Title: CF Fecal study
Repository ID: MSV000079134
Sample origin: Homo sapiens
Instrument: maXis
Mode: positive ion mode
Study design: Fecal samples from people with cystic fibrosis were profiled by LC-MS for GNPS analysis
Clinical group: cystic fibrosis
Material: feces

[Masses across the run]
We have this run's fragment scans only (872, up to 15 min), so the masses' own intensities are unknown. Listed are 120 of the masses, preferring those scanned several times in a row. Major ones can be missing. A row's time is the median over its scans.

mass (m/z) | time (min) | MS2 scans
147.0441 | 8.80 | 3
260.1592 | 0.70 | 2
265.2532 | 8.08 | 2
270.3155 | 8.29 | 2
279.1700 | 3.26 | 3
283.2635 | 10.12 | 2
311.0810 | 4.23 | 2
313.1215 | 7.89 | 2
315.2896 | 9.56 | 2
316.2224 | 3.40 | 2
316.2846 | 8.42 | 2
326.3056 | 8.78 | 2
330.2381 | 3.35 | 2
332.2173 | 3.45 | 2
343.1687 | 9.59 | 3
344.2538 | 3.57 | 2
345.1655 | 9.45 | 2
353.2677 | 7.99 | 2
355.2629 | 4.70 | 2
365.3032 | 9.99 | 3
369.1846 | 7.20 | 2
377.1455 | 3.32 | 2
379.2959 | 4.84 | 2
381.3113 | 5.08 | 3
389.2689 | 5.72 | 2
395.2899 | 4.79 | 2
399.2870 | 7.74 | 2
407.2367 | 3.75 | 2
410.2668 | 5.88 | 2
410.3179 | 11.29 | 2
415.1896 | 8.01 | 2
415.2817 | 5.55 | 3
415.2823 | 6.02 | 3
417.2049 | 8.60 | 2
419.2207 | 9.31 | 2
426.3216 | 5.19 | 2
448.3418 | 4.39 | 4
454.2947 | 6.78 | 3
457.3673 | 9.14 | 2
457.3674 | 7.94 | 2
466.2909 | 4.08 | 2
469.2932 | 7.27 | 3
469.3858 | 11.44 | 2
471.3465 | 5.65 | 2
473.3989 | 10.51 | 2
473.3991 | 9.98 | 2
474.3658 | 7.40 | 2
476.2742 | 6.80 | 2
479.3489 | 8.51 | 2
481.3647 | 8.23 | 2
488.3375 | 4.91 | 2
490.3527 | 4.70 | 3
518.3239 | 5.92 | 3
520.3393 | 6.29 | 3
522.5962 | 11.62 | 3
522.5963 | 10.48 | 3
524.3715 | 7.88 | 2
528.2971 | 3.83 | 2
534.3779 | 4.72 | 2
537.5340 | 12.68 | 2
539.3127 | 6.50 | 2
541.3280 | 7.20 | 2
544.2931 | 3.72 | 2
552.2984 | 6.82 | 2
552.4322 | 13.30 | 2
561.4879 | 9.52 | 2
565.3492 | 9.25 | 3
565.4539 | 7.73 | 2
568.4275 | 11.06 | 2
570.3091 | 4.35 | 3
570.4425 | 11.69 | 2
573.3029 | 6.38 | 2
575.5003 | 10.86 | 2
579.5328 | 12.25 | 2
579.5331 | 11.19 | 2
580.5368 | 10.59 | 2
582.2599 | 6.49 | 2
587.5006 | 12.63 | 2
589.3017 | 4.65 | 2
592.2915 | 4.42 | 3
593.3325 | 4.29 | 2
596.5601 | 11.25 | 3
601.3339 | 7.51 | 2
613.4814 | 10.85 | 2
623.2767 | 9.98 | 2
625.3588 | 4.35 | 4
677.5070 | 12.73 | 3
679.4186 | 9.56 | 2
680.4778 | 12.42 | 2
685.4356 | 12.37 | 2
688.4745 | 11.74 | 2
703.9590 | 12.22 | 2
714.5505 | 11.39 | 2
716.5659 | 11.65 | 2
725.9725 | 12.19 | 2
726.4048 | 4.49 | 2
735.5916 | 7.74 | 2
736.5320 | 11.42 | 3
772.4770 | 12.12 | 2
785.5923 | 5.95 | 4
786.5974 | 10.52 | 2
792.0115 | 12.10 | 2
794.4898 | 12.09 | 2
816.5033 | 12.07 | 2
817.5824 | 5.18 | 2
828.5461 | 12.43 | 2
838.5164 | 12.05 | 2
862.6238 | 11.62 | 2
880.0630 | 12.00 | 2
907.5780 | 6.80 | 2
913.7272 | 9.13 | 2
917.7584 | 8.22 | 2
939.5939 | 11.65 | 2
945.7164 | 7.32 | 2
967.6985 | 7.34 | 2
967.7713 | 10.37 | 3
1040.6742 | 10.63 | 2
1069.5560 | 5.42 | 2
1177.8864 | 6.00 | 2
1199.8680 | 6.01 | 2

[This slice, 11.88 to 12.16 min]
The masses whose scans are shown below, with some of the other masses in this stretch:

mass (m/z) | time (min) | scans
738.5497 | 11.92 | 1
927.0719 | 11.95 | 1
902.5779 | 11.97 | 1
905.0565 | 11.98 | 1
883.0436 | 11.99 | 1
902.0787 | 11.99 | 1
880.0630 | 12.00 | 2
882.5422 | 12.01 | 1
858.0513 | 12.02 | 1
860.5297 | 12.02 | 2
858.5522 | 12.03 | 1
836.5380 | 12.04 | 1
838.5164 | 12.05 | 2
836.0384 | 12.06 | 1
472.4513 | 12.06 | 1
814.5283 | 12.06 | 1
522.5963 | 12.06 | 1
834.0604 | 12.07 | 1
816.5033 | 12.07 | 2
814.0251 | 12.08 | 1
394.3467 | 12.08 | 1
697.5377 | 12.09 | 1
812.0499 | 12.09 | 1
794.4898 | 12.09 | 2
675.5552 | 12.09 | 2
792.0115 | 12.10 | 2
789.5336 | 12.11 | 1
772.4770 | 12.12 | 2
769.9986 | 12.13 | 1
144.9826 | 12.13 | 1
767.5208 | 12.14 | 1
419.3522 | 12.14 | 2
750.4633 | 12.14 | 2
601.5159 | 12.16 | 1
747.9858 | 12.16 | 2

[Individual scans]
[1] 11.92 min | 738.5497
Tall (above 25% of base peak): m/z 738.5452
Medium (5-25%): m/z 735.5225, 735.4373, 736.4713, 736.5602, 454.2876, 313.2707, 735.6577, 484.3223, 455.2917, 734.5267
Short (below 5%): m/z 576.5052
Tentative composition C40H77NNaO9+. A better scan would help confirm this.

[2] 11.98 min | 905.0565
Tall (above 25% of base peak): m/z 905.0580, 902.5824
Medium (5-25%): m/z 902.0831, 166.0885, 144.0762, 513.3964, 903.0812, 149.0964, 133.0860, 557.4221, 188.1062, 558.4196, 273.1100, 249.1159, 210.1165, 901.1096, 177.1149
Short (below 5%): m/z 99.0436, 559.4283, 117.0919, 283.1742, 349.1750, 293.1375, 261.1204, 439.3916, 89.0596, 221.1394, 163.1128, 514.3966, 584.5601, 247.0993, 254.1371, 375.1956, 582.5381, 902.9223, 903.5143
Small ions: 149.0964 C10H13O+, 144.0762 C5H10N3O2+, 133.0860 C6H13O3+, 117.0919 C6H13O2+, 89.0596 C4H9O2+. Often a marker: 133.0860 (polyethylene glycol unit); isomers are possible.

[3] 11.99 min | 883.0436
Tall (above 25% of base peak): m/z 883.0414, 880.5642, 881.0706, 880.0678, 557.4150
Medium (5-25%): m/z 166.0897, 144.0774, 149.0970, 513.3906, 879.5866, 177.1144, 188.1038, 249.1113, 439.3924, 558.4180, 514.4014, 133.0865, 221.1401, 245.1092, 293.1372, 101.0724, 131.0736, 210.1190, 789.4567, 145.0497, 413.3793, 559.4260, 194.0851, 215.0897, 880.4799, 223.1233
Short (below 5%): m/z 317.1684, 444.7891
Small ions: 149.0970 C10H13O+, 133.0865 C6H13O3+. Often a marker: 133.0865 (polyethylene glycol unit); isomers are possible.

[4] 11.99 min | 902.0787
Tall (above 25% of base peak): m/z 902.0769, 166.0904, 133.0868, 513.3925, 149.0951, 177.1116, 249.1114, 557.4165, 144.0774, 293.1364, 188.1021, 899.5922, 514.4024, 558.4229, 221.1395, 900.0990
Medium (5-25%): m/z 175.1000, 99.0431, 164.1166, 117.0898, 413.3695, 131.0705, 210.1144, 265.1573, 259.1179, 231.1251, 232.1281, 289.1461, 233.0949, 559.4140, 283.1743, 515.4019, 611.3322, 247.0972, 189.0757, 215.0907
Small ions: 133.0868 C6H13O3+, 131.0705 C6H11O3+. Often a marker: 133.0868 (polyethylene glycol unit); isomers are possible.

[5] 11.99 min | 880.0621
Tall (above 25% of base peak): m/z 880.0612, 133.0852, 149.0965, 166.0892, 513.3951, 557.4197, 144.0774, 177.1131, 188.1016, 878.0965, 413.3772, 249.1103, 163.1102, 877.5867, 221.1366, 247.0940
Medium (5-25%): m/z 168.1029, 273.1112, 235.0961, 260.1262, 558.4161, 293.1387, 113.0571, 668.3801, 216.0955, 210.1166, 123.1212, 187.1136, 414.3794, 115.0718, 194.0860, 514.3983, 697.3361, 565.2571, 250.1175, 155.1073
Small ions: 155.1073 C9H15O2+, 149.0965 C10H13O+.

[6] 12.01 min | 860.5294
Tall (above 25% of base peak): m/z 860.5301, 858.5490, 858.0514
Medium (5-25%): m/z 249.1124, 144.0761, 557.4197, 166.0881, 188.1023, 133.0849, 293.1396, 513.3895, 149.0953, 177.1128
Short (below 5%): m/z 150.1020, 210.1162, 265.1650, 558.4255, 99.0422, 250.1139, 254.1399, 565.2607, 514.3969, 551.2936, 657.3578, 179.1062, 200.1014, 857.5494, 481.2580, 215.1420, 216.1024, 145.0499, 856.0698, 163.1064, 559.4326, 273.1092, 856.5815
Small ions: 150.1020 C8H12N3+, 144.0761 C5H10N3O2+.

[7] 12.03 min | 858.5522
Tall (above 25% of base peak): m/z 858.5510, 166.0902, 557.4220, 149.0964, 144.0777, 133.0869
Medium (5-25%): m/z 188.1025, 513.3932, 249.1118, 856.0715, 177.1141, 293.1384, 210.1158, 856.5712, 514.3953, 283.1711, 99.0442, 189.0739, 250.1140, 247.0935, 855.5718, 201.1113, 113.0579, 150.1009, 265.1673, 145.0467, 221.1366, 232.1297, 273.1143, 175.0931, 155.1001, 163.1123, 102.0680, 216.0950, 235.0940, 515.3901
Small ions: 163.1123 C11H15O+, 149.0964 C10H13O+, 99.0442 C5H7O2+.

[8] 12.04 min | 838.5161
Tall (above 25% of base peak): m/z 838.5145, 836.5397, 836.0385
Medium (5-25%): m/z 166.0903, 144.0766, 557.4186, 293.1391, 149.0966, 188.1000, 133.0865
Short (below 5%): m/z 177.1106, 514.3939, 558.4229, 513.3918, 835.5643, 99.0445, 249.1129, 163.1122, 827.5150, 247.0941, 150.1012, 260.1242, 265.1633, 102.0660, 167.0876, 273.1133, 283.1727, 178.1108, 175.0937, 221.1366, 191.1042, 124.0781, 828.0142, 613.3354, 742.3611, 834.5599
Small ions: 163.1122 C11H15O+, 149.0966 C10H13O+, 133.0865 C6H13O3+, 99.0445 C5H7O2+. Often a marker: 133.0865 (polyethylene glycol unit); isomers are possible.

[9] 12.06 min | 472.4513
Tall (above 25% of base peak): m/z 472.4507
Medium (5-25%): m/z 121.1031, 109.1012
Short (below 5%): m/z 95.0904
Tentative composition C32H58NO+.

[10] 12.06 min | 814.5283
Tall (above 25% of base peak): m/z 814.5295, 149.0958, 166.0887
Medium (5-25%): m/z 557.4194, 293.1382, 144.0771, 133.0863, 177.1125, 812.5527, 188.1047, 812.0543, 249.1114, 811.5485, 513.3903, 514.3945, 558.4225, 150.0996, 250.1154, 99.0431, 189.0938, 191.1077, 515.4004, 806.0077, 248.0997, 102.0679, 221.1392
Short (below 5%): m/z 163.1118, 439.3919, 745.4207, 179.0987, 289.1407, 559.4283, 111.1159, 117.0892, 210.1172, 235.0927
Small ions: 133.0863 C6H13O3+, 111.1159 C8H15+. Often a marker: 133.0863 (polyethylene glycol unit); isomers are possible.

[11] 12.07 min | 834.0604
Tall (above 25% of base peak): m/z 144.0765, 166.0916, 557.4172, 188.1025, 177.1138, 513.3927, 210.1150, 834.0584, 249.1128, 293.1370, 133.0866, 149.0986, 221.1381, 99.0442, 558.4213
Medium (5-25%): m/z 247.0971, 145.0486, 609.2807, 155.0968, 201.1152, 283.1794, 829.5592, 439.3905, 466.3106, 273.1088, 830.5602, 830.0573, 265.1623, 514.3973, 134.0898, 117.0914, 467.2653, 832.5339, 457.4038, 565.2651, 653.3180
Small ions: 144.0765 C5H10N3O2+, 133.0866 C6H13O3+, 117.0914 C6H13O2+, 99.0442 C5H7O2+. Often a marker: 133.0866 (polyethylene glycol unit); isomers are possible.

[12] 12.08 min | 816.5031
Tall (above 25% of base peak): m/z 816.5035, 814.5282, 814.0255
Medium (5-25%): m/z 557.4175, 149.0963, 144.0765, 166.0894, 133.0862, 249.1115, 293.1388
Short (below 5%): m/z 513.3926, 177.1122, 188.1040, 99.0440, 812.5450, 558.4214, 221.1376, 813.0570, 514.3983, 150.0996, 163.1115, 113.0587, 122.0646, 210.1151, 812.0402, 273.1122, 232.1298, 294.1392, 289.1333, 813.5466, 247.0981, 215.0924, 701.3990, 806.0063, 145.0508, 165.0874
Small ions: 149.0963 C10H13O+, 144.0765 C5H10N3O2+, 133.0862 C6H13O3+. Often a marker: 133.0862 (polyethylene glycol unit); isomers are possible.

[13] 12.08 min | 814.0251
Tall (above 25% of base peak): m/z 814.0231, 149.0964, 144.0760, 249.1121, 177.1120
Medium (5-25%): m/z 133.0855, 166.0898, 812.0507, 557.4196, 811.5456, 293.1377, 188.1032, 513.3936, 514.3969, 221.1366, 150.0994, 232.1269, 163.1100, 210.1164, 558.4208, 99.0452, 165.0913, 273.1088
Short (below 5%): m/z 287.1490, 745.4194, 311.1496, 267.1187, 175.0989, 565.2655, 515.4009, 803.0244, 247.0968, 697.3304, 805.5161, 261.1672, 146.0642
Small ions: 149.0964 C10H13O+, 144.0760 C5H10N3O2+.

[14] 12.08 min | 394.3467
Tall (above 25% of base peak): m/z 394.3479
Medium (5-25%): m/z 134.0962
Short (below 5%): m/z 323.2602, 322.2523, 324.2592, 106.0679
[M+H]+ of C28H43N, probably DODPA, CC(C)(C)CC(C)(C)c1ccc(Nc2ccc(C(C)(C)CC(C)(C)C)cc2)cc1. Likely class: Benzene and substituted derivatives.
Peak assignments:
- 394.3479 C28H44N+ precursor
- 323.2602 C23H33N+•
- 322.2523 C23H32N+ (C5H12 lost)
- 134.0962 C9H12N+
Candidates for C28H43N [M+H]+, with the chance of each:
- DODPA, CC(C)(C)CC(C)(C)c1ccc(Nc2ccc(C(C)(C)CC(C)(C)C)cc2)cc1 0.70
- CCCCCC(C)(C)c1ccc(Nc2ccc(C(C)(C)CCCCC)cc2)cc1 0.12
- CCC(C)(C)C(C)(C)c1ccc(Nc2ccc(C(C)(C)C(C)(C)CC)cc2)cc1 0.04
- not listed 0.14

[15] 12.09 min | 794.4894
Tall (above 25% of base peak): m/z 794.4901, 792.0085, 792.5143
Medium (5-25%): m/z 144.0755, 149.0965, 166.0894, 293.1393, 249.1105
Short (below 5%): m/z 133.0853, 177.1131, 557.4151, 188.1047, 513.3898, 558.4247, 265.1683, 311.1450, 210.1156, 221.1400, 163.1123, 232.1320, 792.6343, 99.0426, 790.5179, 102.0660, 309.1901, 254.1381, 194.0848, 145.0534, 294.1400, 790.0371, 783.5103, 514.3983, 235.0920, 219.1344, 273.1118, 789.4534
Small ions: 163.1123 C11H15O+, 149.0965 C10H13O+.

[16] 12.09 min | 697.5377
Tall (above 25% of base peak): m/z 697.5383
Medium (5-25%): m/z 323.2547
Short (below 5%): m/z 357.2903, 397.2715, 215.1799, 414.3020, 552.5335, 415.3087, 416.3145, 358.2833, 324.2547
Likely formula C42H74O6 ([M+Na]+, ion C42H74NaO6+). Likely class: Steroids and steroid derivatives. A better scan would help confirm this.
Peak assignments:
- 697.5383 C42H74NaO6+ precursor
- 397.2715 C24H38NaO3+
- 323.2547 C18H36NaO3+
- 215.1799 C16H23+
Candidates for C42H74O6 [M+Na]+, with the chance of each:
- CCCCCCC(O)CCCCCCCCCCC(=O)OC1CCC2(C)C(CCC3C2CC(O)C2(C)C(C(C)CCC(=O)O)CCC32)C1 (in silico) 0.10
- CCCCCCC(O)CCCCCCCCCCC(=O)OC1CCC2(C)C(C1)CC(O)C1C2CCC2(C)C(C(C)CCC(=O)O)CCC12 (in silico) 0.03
- not listed 0.87

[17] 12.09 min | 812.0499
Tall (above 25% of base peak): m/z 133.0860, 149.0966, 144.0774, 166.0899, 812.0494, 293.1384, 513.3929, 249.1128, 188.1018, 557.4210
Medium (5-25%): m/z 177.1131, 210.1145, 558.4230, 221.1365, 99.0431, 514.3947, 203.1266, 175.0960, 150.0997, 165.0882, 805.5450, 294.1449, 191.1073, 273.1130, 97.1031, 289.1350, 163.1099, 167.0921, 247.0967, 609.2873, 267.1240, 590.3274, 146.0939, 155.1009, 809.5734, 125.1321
Small ions: 149.0966 C10H13O+, 133.0860 C6H13O3+, 125.1321 C9H17+. Often a marker: 133.0860 (polyethylene glycol unit); isomers are possible.

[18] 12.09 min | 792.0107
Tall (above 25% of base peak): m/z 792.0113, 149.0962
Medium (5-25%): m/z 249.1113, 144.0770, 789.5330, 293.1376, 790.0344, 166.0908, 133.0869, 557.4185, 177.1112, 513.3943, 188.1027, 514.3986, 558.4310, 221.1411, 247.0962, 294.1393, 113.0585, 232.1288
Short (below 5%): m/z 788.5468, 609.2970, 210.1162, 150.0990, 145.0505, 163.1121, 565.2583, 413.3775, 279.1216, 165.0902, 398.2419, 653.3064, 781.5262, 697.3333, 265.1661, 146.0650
Small ions: 163.1121 C11H15O+, 133.0869 C6H13O3+. Often a marker: 133.0869 (polyethylene glycol unit); isomers are possible.

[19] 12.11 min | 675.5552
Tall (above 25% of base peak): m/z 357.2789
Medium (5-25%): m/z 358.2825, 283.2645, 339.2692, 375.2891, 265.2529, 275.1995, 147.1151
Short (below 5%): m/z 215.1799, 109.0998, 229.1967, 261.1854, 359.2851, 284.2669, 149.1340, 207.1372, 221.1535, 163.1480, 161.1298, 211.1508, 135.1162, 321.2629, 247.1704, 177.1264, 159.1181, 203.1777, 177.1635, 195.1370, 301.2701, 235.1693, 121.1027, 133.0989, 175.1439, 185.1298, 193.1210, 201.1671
Appears at about the same time as scan 16, and the two masses fit one molecule, C42H74O6, as [M+Na]+ there and [M+H]+ here. That would make the ion C42H75O6+.
Peak assignments:
- 375.2891 C24H39O3+
- 357.2789 C24H37O2+
- 339.2692 C24H35O+
- 283.2645 C18H35O2+
- 275.1995 C18H27O2+
- 265.2529 C18H33O+
- 261.1854 C17H25O2+
- 215.1799 C16H23+
Candidates for C42H74O6 [M+H]+, with the chance of each:
- CCCCCCC(O)CCCCCCCCCCC(=O)OC1CCC2(C)C(CCC3C2CC(O)C2(C)C(C(C)CCC(=O)O)CCC32)C1 (in silico) 0.08
- CCCCCCC(O)CCCCCCCCCCC(=O)OC1CCC2(C)C(C1)CC(O)C1C2CCC2(C)C(C(C)CCC(=O)O)CCC12 (in silico) 0.06
- not listed 0.86

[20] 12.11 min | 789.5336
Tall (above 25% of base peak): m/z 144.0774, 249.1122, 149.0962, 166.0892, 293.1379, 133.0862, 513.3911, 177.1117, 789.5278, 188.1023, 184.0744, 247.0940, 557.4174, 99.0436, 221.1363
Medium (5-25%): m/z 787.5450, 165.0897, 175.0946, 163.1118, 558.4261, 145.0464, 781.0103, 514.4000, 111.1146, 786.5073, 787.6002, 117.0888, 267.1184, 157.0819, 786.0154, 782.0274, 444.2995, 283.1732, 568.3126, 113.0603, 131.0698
Small ions: 149.0962 C10H13O+, 133.0862 C6H13O3+, 113.0603 C6H9O2+. Often a marker: 133.0862 (polyethylene glycol unit); isomers are possible.

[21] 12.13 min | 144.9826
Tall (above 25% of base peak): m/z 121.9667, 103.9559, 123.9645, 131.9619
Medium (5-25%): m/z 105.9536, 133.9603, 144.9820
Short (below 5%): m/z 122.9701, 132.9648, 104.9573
Likely inorganic or metal-containing ion.

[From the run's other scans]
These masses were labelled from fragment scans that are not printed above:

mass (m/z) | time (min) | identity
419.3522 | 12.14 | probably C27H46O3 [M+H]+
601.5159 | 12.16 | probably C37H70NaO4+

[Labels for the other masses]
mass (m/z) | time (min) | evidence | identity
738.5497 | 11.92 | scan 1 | tentatively C40H77NNaO9+
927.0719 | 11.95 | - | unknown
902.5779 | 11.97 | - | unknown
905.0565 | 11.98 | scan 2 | unknown
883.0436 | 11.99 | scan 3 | unknown
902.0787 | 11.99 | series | likely a PEG-type polymer or detergent, one of a series 44.026 Da apart in neutral mass
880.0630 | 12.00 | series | likely a PEG-type polymer or detergent, one of a series 44.026 Da apart in neutral mass
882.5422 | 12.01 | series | likely a PEG-type polymer or detergent, one of a series 44.026 Da apart in neutral mass
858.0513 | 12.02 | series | likely a PEG-type polymer or detergent, one of a series 44.026 Da apart in neutral mass
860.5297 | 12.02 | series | likely a PEG-type polymer or detergent, one of a series 44.026 Da apart in neutral mass
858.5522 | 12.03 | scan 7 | unknown
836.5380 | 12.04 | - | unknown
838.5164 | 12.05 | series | likely a PEG-type polymer or detergent, one of a series 44.026 Da apart in neutral mass
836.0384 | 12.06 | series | likely a PEG-type polymer or detergent, one of a series 44.026 Da apart in neutral mass
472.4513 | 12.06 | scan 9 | tentatively C32H58NO+
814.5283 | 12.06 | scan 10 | unknown
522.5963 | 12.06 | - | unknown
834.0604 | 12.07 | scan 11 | unknown
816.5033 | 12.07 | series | likely a PEG-type polymer or detergent, one of a series 44.026 Da apart in neutral mass
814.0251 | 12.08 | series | likely a PEG-type polymer or detergent, one of a series 44.026 Da apart in neutral mass
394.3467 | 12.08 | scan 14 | likely DODPA, C28H43N [M+H]+, usually a lab contaminant
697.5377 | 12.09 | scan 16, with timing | probably [M+Na]+ of the molecule that gives 675.5552 (C42H74O6)
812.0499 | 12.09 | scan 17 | unknown
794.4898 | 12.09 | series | likely a PEG-type polymer or detergent, one of a series 44.026 Da apart in neutral mass
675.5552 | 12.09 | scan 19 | probably C42H74O6 [M+H]+
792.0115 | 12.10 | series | likely a PEG-type polymer or detergent, one of a series 44.026 Da apart in neutral mass
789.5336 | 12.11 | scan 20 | unknown
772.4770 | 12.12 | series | likely a PEG-type polymer or detergent, one of a series 44.026 Da apart in neutral mass
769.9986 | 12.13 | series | likely a PEG-type polymer or detergent, one of a series 44.026 Da apart in neutral mass
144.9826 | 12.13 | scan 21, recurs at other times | probably an inorganic or metal-containing ion (perhaps background, or a peak's tail)
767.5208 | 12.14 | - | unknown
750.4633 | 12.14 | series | likely a PEG-type polymer or detergent, one of a series 44.026 Da apart in neutral mass
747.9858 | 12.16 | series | likely a PEG-type polymer or detergent, one of a series 44.026 Da apart in neutral mass

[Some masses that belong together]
- At 12.09 min, 2 masses probably come from one molecule, C42H74O6: 675.5552 [M+H]+ and 697.5377 [M+Na]+.